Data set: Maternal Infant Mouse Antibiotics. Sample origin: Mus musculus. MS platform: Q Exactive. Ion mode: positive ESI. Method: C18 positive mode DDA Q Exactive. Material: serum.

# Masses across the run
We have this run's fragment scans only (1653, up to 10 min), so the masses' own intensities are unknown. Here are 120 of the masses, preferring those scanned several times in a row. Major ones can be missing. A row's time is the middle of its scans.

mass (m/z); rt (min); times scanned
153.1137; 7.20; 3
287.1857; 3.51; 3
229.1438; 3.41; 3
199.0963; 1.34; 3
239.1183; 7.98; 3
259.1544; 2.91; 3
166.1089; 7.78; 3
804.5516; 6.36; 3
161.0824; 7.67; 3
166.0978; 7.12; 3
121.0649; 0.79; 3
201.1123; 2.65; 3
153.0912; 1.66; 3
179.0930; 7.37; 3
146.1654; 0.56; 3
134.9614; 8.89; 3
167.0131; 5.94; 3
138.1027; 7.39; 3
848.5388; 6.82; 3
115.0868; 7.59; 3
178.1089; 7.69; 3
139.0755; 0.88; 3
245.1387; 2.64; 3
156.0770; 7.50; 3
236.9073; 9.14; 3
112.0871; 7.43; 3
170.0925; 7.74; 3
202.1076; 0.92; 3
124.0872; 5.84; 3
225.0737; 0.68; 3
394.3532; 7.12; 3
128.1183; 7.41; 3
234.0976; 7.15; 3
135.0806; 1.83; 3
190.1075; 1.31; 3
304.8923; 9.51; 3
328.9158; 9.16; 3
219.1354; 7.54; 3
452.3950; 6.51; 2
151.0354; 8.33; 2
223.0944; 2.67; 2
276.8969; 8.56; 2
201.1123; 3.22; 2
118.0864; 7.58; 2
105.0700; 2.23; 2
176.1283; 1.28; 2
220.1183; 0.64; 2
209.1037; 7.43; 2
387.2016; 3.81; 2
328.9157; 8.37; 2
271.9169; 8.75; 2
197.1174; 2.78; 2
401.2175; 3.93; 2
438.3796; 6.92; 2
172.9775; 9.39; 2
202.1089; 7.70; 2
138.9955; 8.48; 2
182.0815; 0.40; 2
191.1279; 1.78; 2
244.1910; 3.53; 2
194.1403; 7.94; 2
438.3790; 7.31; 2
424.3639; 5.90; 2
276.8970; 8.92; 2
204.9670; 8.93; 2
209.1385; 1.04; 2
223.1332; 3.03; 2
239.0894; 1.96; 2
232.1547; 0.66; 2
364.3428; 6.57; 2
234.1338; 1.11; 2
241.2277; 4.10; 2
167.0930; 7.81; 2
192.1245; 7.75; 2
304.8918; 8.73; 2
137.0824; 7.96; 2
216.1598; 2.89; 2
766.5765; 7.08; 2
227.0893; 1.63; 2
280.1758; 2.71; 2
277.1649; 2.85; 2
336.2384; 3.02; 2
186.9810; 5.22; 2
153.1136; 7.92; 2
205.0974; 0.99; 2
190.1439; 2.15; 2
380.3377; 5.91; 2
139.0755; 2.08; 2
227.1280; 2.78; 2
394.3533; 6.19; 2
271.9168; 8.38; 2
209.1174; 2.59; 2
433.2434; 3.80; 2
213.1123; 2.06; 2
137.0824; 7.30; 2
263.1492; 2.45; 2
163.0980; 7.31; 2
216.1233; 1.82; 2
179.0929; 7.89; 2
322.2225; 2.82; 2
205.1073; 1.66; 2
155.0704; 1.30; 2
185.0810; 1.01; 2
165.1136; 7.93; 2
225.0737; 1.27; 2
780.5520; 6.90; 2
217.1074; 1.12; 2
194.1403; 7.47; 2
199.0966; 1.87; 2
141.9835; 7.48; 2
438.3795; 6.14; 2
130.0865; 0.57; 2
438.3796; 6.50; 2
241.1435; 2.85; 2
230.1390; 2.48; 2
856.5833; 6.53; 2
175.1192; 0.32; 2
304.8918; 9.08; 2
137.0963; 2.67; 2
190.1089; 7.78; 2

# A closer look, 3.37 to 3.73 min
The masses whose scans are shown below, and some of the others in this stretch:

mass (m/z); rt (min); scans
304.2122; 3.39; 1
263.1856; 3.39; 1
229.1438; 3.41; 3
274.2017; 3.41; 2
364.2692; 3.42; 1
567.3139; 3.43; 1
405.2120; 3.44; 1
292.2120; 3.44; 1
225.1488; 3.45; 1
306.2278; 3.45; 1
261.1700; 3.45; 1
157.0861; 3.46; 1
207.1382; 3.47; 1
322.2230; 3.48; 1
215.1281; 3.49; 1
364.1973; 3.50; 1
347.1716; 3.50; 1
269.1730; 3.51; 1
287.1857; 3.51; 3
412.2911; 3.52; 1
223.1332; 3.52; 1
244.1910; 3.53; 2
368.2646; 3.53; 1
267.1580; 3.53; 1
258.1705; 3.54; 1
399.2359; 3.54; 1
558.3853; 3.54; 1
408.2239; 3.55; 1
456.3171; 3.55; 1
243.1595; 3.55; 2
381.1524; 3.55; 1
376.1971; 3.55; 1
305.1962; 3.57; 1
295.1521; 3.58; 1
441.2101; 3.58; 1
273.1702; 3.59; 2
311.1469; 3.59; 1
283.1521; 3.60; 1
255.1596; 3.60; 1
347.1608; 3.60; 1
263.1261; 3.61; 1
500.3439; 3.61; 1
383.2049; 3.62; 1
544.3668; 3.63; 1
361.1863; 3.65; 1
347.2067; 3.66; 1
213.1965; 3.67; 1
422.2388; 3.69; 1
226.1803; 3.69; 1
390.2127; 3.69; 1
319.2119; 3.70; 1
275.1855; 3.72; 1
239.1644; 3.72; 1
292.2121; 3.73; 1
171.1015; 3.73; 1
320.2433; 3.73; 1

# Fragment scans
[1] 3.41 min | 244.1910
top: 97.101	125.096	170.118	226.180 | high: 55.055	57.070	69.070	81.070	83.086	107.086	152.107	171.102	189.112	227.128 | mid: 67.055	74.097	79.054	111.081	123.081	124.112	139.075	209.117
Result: Likely formula C13H25NO3 ([M+H]+, ion C13H26NO3+).
Peak formulas, by exact mass:
  226.180 C13H24NO2+ (loss of H2O)
  171.102 C9H15O3+ (loss of C4H11N)
  170.118 C9H16NO2+ (loss of C4H10O)
  125.096 C8H13O+
  124.112 C8H14N+
  123.081 C8H11O+
  111.081 C7H11O+
  107.086 C8H11+
  97.101 C7H13+
  83.086 C6H11+
  81.070 C6H9+
  79.054 C6H7+
  74.097 C4H12N+
  69.070 C5H9+
  67.055 C5H7+
  57.070 C4H9+
  55.055 C4H7+
Candidates for C13H25NO3 [M+H]+, with the chance of each:
  9-(butylamino)-9-oxononanoic acid, CCCCNC(=O)CCCCCCCC(=O)O: 23%
  CC(C)CNC(=O)CCCCCCCC(=O)O (in silico): 13%
  not listed: 64%

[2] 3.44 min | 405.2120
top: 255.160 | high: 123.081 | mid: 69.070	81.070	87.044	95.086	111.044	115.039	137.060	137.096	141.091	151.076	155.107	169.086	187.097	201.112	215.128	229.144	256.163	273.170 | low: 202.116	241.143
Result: Best ion formula, uncertain: C19H33O9+.
Peak formulas, by exact mass:
  273.170 C14H25O5+
  255.160 C14H23O4+
  241.143 C13H21O4+
  229.144 C12H21O4+
  215.128 C11H19O4+
  201.112 C10H17O4+
  187.097 C9H15O4+
  169.086 C9H13O3+
  155.107 C9H15O2+
  151.076 C9H11O2+
  141.091 C8H13O2+
  137.096 C9H13O+
  137.060 C8H9O2+
  123.081 C8H11O+
  115.039 C5H7O3+
  111.044 C6H7O2+
  95.086 C7H11+
  87.044 C4H7O2+
  81.070 C6H9+
  69.070 C5H9+

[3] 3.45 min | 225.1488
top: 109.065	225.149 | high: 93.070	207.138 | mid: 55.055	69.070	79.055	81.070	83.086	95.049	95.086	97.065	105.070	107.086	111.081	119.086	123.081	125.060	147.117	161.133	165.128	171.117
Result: The ion is C13H21O3+.
Peak formulas, by exact mass:
  225.149 precursor
  207.138 C13H19O2+ (loss of H2O)
  171.117 C13H15+ (loss of 3 H2O)
  165.128 C11H17O+ (loss of C2H4O2)
  161.133 C12H17+ (loss of CH2O2 + H2O)
  147.117 C11H15+ (loss of C2H6O3)
  125.060 C7H9O2+
  123.081 C8H11O+
  119.086 C9H11+
  111.081 C7H11O+
  109.065 C7H9O+
  107.086 C8H11+
  105.070 C8H9+
  97.065 C6H9O+
  95.086 C7H11+
  95.049 C6H7O+
  93.070 C7H9+
  83.086 C6H11+
  81.070 C6H9+
  79.055 C6H7+
  69.070 C5H9+
  55.055 C4H7+

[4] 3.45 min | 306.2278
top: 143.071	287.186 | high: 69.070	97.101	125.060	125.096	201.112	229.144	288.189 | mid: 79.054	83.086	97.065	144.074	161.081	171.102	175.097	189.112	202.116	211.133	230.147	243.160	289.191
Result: The ion is C15H32NO5+. Another ion of the same compound would help confirm this.
Peak formulas, by exact mass:
  243.160 C13H23O4+
  229.144 C12H21O4+
  211.133 C12H19O3+
  189.112 C9H17O4+
  175.097 C8H15O4+
  161.081 C7H13O4+
  143.071 C7H11O3+
  125.096 C8H13O+
  125.060 C7H9O2+
  97.101 C7H13+
  97.065 C6H9O+
  83.086 C6H11+
  79.054 C6H7+
  69.070 C5H9+

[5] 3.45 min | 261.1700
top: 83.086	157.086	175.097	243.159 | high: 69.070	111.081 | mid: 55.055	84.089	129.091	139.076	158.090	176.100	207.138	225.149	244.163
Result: Likely formula C13H24O5 ([M+H]+, ion C13H25O5+). Likely class: Hydroxy acids and derivatives.
Peak formulas, by exact mass:
  243.159 C13H23O4+ (loss of H2O)
  225.149 C13H21O3+ (loss of 2 H2O)
  207.138 C13H19O2+ (loss of 3 H2O)
  175.097 C8H15O4+ (loss of C5H10O)
  157.086 C8H13O3+
  139.076 C8H11O2+
  129.091 C7H13O2+
  111.081 C7H11O+
  83.086 C6H11+
  69.070 C5H9+
  55.055 C4H7+
Candidates for C13H24O5 [M+H]+, with the chance of each:
  CC(C)(CO)COC(=O)CCCCCCC(=O)O (in silico): 12%
  8-(5-hydroxypentoxy)-8-oxooctanoic acid, O=C(O)CCCCCCC(=O)OCCCCCO: 6%
  not listed: 82%

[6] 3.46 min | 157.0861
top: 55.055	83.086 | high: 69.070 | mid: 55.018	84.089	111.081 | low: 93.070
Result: The ion is C8H13O3+.
Peak formulas, by exact mass:
  111.081 C7H11O+ (loss of CH2O2)
  93.070 C7H9+ (loss of CH2O2 + H2O)
  83.086 C6H11+ (loss of C2H2O3)
  69.070 C5H9+ (loss of C3H4O3)
  55.055 C4H7+
  55.018 C3H3O+

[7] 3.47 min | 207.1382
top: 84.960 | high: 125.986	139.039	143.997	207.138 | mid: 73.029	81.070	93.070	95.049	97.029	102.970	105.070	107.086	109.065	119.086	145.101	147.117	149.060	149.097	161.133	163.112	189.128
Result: Likely formula C13H18O2 ([M+H]+, ion C13H19O2+). Some main peaks are unassigned, so the spectrum may be mixed.

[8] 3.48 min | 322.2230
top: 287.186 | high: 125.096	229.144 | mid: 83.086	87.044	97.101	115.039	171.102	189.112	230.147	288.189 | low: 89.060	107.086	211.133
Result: [M+NH4]+ of C15H28O6; a weak lead is bis(3-hydroxypropyl) nonanedioate, O=C(CCCCCCCC(=O)OCCCO)OCCCO or something close to it.
Peak formulas, by exact mass:
  287.186 C15H27O5+ (loss of H2O + NH3)
  229.144 C12H21O4+
  211.133 C12H19O3+
  189.112 C9H17O4+
  171.102 C9H15O3+
  125.096 C8H13O+
  115.039 C5H7O3+
  107.086 C8H11+
  97.101 C7H13+
  89.060 C4H9O2+
  87.044 C4H7O2+
  83.086 C6H11+
Candidates for C15H28O6 [M+NH4]+, with the chance of each:
  bis(3-hydroxypropyl) nonanedioate, O=C(CCCCCCCC(=O)OCCCO)OCCCO: 41%
  bis(2-hydroxypropyl) nonanedioate, CC(O)COC(=O)CCCCCCCC(=O)OCC(C)O: 11%
  not listed: 48%

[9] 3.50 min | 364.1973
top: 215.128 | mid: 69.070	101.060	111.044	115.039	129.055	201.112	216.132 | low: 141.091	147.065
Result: Likely formula C16H26O8 ([M+NH4]+, ion C16H30NO8+). Likely class: Carboxylic acids and derivatives.
Peak formulas, by exact mass:
  215.128 C11H19O4+
  201.112 C10H17O4+
  147.065 C6H11O4+
  141.091 C8H13O2+
  129.055 C6H9O3+
  115.039 C5H7O3+
  111.044 C6H7O2+
  101.060 C5H9O2+
  69.070 C5H9+

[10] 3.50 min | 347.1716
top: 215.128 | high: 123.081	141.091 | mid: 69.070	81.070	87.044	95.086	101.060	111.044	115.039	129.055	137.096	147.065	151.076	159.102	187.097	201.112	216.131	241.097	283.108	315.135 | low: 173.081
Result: Comes out with scan 9, and the two masses fit one molecule, C16H26O8, as [M+NH4]+ there and [M+H]+ here. So this ion is probably C16H27O8+.
Peak formulas, by exact mass:
  215.128 C11H19O4+
  201.112 C10H17O4+
  187.097 C9H15O4+
  173.081 C8H13O4+
  159.102 C8H15O3+
  151.076 C9H11O2+
  147.065 C6H11O4+
  141.091 C8H13O2+
  137.096 C9H13O+
  129.055 C6H9O3+
  123.081 C8H11O+
  115.039 C5H7O3+
  111.044 C6H7O2+
  101.060 C5H9O2+
  95.086 C7H11+
  87.044 C4H7O2+
  81.070 C6H9+
  69.070 C5H9+

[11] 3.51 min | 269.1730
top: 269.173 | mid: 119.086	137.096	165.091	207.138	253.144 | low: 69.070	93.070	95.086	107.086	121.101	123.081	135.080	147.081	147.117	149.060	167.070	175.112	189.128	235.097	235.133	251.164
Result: Likely formula C13H26O4 ([M+Na]+, ion C13H26NaO4+). Another ion of the same compound would help confirm this.
Peak formulas, by exact mass:
  269.173 precursor
  147.117 C11H15+
  137.096 C9H13O+
  135.080 C9H11O+
  123.081 C8H11O+
  121.101 C9H13+
  119.086 C9H11+
  107.086 C8H11+
  95.086 C7H11+
  93.070 C7H9+
  69.070 C5H9+

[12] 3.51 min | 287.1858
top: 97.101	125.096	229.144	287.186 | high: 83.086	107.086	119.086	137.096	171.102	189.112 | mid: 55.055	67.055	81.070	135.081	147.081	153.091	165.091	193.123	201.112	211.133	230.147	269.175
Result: Best ion formula, uncertain: C15H27O5+.
Peak formulas, by exact mass:
  287.186 precursor
  269.175 C15H25O4+ (loss of H2O)
  229.144 C12H21O4+ (loss of C3H6O)
  211.133 C12H19O3+ (loss of C3H8O2)
  201.112 C10H17O4+ (loss of C5H10O)
  193.123 C12H17O2+
  189.112 C9H17O4+ (loss of C6H10O)
  171.102 C9H15O3+
  153.091 C9H13O2+
  147.081 C10H11O+
  137.096 C9H13O+
  135.081 C9H11O+
  125.096 C8H13O+
  119.086 C9H11+
  107.086 C8H11+
  97.101 C7H13+
  83.086 C6H11+
  81.070 C6H9+
  67.055 C5H7+
  55.055 C4H7+

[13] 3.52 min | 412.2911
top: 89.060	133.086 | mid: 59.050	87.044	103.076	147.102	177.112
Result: Likely formula C19H38O8 ([M+NH4]+, ion C19H42NO8+).
Peak formulas, by exact mass:
  177.112 C8H17O4+
  147.102 C7H15O3+
  133.086 C6H13O3+
  103.076 C5H11O2+
  89.060 C4H9O2+
  87.044 C4H7O2+
  59.050 C3H7O+

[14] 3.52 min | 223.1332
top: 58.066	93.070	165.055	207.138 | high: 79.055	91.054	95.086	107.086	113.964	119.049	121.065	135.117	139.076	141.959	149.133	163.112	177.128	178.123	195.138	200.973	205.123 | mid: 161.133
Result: The ion is C13H19O3+.
Peak formulas, by exact mass:
  205.123 C13H17O2+ (loss of H2O)
  195.138 C12H19O2+ (loss of CO)
  177.128 C12H17O+ (loss of CH2O2)
  165.055 C9H9O3+ (loss of C4H10)
  163.112 C11H15O+ (loss of C2H4O2)
  161.133 C12H17+ (loss of CH2O3)
  149.133 C11H17+ (loss of C2H2O3)
  139.076 C8H11O2+ (loss of C5H8O)
  135.117 C10H15+ (loss of C3H4O3)
  121.065 C8H9O+
  119.049 C8H7O+
  107.086 C8H11+
  95.086 C7H11+
  93.070 C7H9+
  91.054 C7H7+
  79.055 C6H7+

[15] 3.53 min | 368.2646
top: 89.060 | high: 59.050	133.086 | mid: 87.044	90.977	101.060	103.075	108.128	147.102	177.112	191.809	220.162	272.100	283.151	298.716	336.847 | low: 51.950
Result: Likely formula C17H34O7 ([M+NH4]+, ion C17H38NO7+).
Peak formulas, by exact mass:
  177.112 C8H17O4+
  147.102 C7H15O3+
  133.086 C6H13O3+
  103.075 C5H11O2+
  101.060 C5H9O2+
  89.060 C4H9O2+
  87.044 C4H7O2+
  59.050 C3H7O+

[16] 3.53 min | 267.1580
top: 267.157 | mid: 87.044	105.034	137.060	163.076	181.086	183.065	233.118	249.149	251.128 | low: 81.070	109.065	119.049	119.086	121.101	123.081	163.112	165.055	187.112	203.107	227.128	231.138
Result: Precursor loses 2 H2O to 231.138. Low-mass fragments fit 163.112 C11H15O+, 137.060 C8H9O2+, 123.081 C8H11O+, 121.101 C9H13+, 119.086 C9H11+, 109.065 C7H9O+, 87.044 C4H7O2+, 81.070 C6H9+.

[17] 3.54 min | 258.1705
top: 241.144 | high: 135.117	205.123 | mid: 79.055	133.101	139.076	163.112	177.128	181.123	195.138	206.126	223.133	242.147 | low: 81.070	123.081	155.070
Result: Likely formula C13H20O4 ([M+NH4]+, ion C13H24NO4+).
Peak formulas, by exact mass:
  241.144 C13H21O4+ (loss of NH3)
  223.133 C13H19O3+ (loss of H2O + NH3)
  205.123 C13H17O2+ (loss of 2 H2O + NH3)
  195.138 C12H19O2+ (loss of CH5NO2)
  181.123 C11H17O2+ (loss of C2H7NO2)
  177.128 C12H17O+
  163.112 C11H15O+
  155.070 C8H11O3+
  139.076 C8H11O2+
  135.117 C10H15+
  133.101 C10H13+
  123.081 C8H11O+
  81.070 C6H9+
  79.055 C6H7+

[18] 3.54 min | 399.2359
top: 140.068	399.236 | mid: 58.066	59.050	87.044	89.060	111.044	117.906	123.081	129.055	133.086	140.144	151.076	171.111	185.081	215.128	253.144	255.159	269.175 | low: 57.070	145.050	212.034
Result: Best ion formula, uncertain: C19H36NaO7+. Another ion of the same compound would help confirm this. Some main peaks are unassigned, so the spectrum may be mixed.

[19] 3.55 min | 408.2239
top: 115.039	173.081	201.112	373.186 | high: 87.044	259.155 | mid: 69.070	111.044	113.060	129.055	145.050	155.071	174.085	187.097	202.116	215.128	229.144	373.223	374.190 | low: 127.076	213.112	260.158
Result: Likely formula C18H30O9 ([M+NH4]+, ion C18H34NO9+). A better scan would help confirm this.
Peak formulas, by exact mass:
  373.186 C18H29O8+ (loss of H2O + NH3)
  259.155 C13H23O5+
  229.144 C12H21O4+
  215.128 C11H19O4+
  213.112 C11H17O4+
  201.112 C10H17O4+
  187.097 C9H15O4+
  173.081 C8H13O4+
  155.071 C8H11O3+
  145.050 C6H9O4+
  129.055 C6H9O3+
  127.076 C7H11O2+
  115.039 C5H7O3+
  113.060 C6H9O2+
  111.044 C6H7O2+
  87.044 C4H7O2+
  69.070 C5H9+

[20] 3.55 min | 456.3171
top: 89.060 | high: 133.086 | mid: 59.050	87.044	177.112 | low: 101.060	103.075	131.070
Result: Likely formula C21H42O9 ([M+NH4]+, ion C21H46NO9+).
Peak formulas, by exact mass:
  177.112 C8H17O4+
  133.086 C6H13O3+
  131.070 C6H11O3+
  103.075 C5H11O2+
  101.060 C5H9O2+
  89.060 C4H9O2+
  87.044 C4H7O2+
  59.050 C3H7O+

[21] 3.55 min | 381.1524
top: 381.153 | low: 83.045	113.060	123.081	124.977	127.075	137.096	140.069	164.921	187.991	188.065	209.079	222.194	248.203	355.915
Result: The ion is C17H26NaO8+. Another ion of the same compound would help confirm this.

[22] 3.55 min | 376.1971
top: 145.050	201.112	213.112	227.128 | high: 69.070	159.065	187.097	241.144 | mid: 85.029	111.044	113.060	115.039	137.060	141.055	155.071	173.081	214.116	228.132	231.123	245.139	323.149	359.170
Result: Likely formula C17H26O8 ([M+NH4]+, ion C17H30NO8+).
Peak formulas, by exact mass:
  359.170 C17H27O8+ (loss of NH3)
  323.149 C17H23O6+ (loss of 2 H2O + NH3)
  245.139 C12H21O5+
  241.144 C13H21O4+
  231.123 C11H19O5+
  227.128 C12H19O4+
  213.112 C11H17O4+
  201.112 C10H17O4+
  187.097 C9H15O4+
  173.081 C8H13O4+
  159.065 C7H11O4+
  155.071 C8H11O3+
  145.050 C6H9O4+
  141.055 C7H9O3+
  137.060 C8H9O2+
  115.039 C5H7O3+
  113.060 C6H9O2+
  111.044 C6H7O2+
  85.029 C4H5O2+
  69.070 C5H9+

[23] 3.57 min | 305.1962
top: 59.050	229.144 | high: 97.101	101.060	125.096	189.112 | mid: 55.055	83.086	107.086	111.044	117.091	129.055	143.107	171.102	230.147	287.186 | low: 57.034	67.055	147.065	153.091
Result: Likely formula C15H28O6 ([M+H]+, ion C15H29O6+).
Peak formulas, by exact mass:
  287.186 C15H27O5+ (loss of H2O)
  229.144 C12H21O4+ (loss of C3H8O2)
  189.112 C9H17O4+
  171.102 C9H15O3+
  153.091 C9H13O2+
  147.065 C6H11O4+
  143.107 C8H15O2+
  129.055 C6H9O3+
  125.096 C8H13O+
  117.091 C6H13O2+
  111.044 C6H7O2+
  107.086 C8H11+
  101.060 C5H9O2+
  97.101 C7H13+
  83.086 C6H11+
  67.055 C5H7+
  59.050 C3H7O+
  57.034 C3H5O+
  55.055 C4H7+
Candidates for C15H28O6 [M+H]+, with the chance of each:
  9-[2-(2-hydroxypropoxy)propoxy]-9-oxononanoic acid, CC(O)COC(C)COC(=O)CCCCCCCC(=O)O: 5%
  bis(3-hydroxypropyl) nonanedioate, O=C(CCCCCCCC(=O)OCCCO)OCCCO: 4%
  bis(2-hydroxypropyl) nonanedioate, CC(O)COC(=O)CCCCCCCC(=O)OCC(C)O: 3%
  not listed: 88%

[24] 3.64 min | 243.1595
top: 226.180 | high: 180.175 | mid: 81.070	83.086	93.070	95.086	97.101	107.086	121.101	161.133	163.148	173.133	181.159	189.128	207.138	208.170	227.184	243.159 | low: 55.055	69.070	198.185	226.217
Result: The ion is C13H23O4+. A better scan would help confirm this. Some main peaks are unassigned, so the spectrum may be mixed.

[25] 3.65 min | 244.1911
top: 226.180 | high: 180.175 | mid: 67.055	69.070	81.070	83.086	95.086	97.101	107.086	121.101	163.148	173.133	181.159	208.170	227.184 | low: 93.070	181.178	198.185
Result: Likely formula C13H25NO3 ([M+H]+, ion C13H26NO3+). Likely class: Fatty Acyls.
Peak formulas, by exact mass:
  226.180 C13H24NO2+ (loss of H2O)
  208.170 C13H22NO+ (loss of 2 H2O)
  198.185 C12H24NO+ (loss of CH2O2)
  181.159 C12H21O+ (loss of CH5NO2)
  180.175 C12H22N+ (loss of CH2O2 + H2O)
  173.133 C13H17+
  163.148 C12H19+
  121.101 C9H13+
  107.086 C8H11+
  97.101 C7H13+
  95.086 C7H11+
  93.070 C7H9+
  83.086 C6H11+
  81.070 C6H9+
  69.070 C5H9+
  67.055 C5H7+
Candidates for C13H25NO3 [M+H]+, with the chance of each:
  13-amino-13-oxotridecanoic acid, NC(=O)CCCCCCCCCCCC(=O)O (in silico): 21%
  not listed: 79%

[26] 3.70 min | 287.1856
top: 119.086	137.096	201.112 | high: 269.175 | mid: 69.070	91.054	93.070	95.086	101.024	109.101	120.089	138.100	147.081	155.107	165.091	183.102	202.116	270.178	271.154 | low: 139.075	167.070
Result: Likely formula C15H26O5 ([M+H]+, ion C15H27O5+).
Peak formulas, by exact mass:
  271.154 C14H23O5+ (loss of CH4)
  269.175 C15H25O4+ (loss of H2O)
  201.112 C10H17O4+ (loss of C5H10O)
  183.102 C10H15O3+
  155.107 C9H15O2+
  147.081 C10H11O+
  139.075 C8H11O2+
  137.096 C9H13O+
  119.086 C9H11+
  109.101 C8H13+
  101.024 C4H5O3+
  95.086 C7H11+
  93.070 C7H9+
  91.054 C7H7+
  69.070 C5H9+

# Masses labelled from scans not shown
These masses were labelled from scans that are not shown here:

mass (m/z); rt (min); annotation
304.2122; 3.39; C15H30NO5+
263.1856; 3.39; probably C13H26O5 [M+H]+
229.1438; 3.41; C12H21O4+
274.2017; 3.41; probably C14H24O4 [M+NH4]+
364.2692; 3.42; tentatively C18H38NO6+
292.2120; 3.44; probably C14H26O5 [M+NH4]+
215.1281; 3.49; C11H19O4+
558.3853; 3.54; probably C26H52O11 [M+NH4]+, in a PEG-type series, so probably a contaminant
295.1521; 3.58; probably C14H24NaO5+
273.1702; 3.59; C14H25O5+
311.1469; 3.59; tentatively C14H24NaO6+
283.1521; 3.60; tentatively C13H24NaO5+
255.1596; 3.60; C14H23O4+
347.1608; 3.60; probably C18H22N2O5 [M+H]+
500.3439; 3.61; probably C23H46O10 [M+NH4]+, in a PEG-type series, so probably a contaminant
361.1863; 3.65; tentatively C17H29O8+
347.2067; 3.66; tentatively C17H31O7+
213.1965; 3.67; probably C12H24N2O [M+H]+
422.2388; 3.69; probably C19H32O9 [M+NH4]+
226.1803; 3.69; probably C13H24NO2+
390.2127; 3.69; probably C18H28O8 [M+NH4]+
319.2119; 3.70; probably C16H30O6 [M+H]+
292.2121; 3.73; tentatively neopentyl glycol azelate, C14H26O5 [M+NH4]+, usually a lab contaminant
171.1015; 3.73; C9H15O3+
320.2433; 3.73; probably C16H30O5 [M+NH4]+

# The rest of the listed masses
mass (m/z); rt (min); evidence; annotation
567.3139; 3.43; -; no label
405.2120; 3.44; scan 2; tentatively C19H33O9+
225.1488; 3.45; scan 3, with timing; probably [M+H-2H2O]+ of the molecule that gives 261.1700 (C13H24O5)
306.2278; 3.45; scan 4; probably C15H32NO5+
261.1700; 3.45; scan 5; probably C13H24O5 [M+H]+
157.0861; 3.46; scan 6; C8H13O3+
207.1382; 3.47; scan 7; probably C13H18O2 [M+H]+ (the spectrum may be mixed)
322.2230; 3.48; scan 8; tentatively bis(3-hydroxypropyl) nonanedioate or an isomer, C15H28O6 [M+NH4]+, usually a lab contaminant
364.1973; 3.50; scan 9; probably C16H26O8 [M+NH4]+
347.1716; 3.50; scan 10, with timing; probably [M+H]+ of the molecule that gives 364.1973 (C16H26O8)
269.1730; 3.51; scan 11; probably C13H26O4 [M+Na]+
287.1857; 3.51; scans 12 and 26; probably C15H26O5 [M+H]+
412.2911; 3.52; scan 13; probably C19H38O8 [M+NH4]+, in a PEG-type series, so probably a contaminant
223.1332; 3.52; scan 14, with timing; probably [M+H-H2O]+ of the molecule that gives 258.1705 (C13H20O4)
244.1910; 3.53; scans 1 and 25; probably C13H25NO3 [M+H]+
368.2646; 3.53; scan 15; probably C17H34O7 [M+NH4]+, in a PEG-type series, so probably a contaminant
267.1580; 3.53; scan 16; no label
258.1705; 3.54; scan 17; probably C13H20O4 [M+NH4]+
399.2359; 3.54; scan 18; tentatively C19H36NaO7+ (the spectrum may be mixed)
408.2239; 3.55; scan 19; probably C18H30O9 [M+NH4]+
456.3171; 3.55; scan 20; probably C21H42O9 [M+NH4]+, in a PEG-type series, so probably a contaminant
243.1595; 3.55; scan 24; probably C13H23O4+ (the spectrum may be mixed)
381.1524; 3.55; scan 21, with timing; probably [M+Na]+ of the molecule that gives 376.1971 (C17H26O8)
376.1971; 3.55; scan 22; probably C17H26O8 [M+NH4]+
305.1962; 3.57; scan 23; probably C15H28O6 [M+H]+
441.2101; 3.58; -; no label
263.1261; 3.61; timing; probably [M+Na]+ of the molecule that gives 258.1705 (C13H20O4)
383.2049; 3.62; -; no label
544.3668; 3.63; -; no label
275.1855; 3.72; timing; probably [M+H]+ of the molecule that gives 292.2121 (tentatively neopentyl glycol azelate), usually a lab contaminant
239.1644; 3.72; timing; probably [M+H-2H2O]+ of the molecule that gives 292.2121 (tentatively neopentyl glycol azelate), usually a lab contaminant

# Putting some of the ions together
- At 3.45 min, 2 masses probably come from one molecule, C13H24O5: 261.1700 [M+H]+ and 225.1488 [M+H-2H2O]+.
- At 3.50 min, 2 masses probably come from one molecule, C16H26O8: 364.1973 [M+NH4]+ and 347.1716 [M+H]+.
- At 3.54 min, 3 masses probably come from one molecule, C13H20O4: 258.1705 [M+NH4]+, 263.1261 [M+Na]+ and 223.1332 [M+H-H2O]+.
- At 3.55 min, 2 masses probably come from one molecule, C17H26O8: 376.1971 [M+NH4]+ and 381.1524 [M+Na]+.
- At 3.73 min, 3 masses probably come from one molecule, tentatively neopentyl glycol azelate (C14H26O5), usually a lab contaminant: 292.2121 [M+NH4]+, 275.1855 [M+H]+ and 239.1644 [M+H-2H2O]+.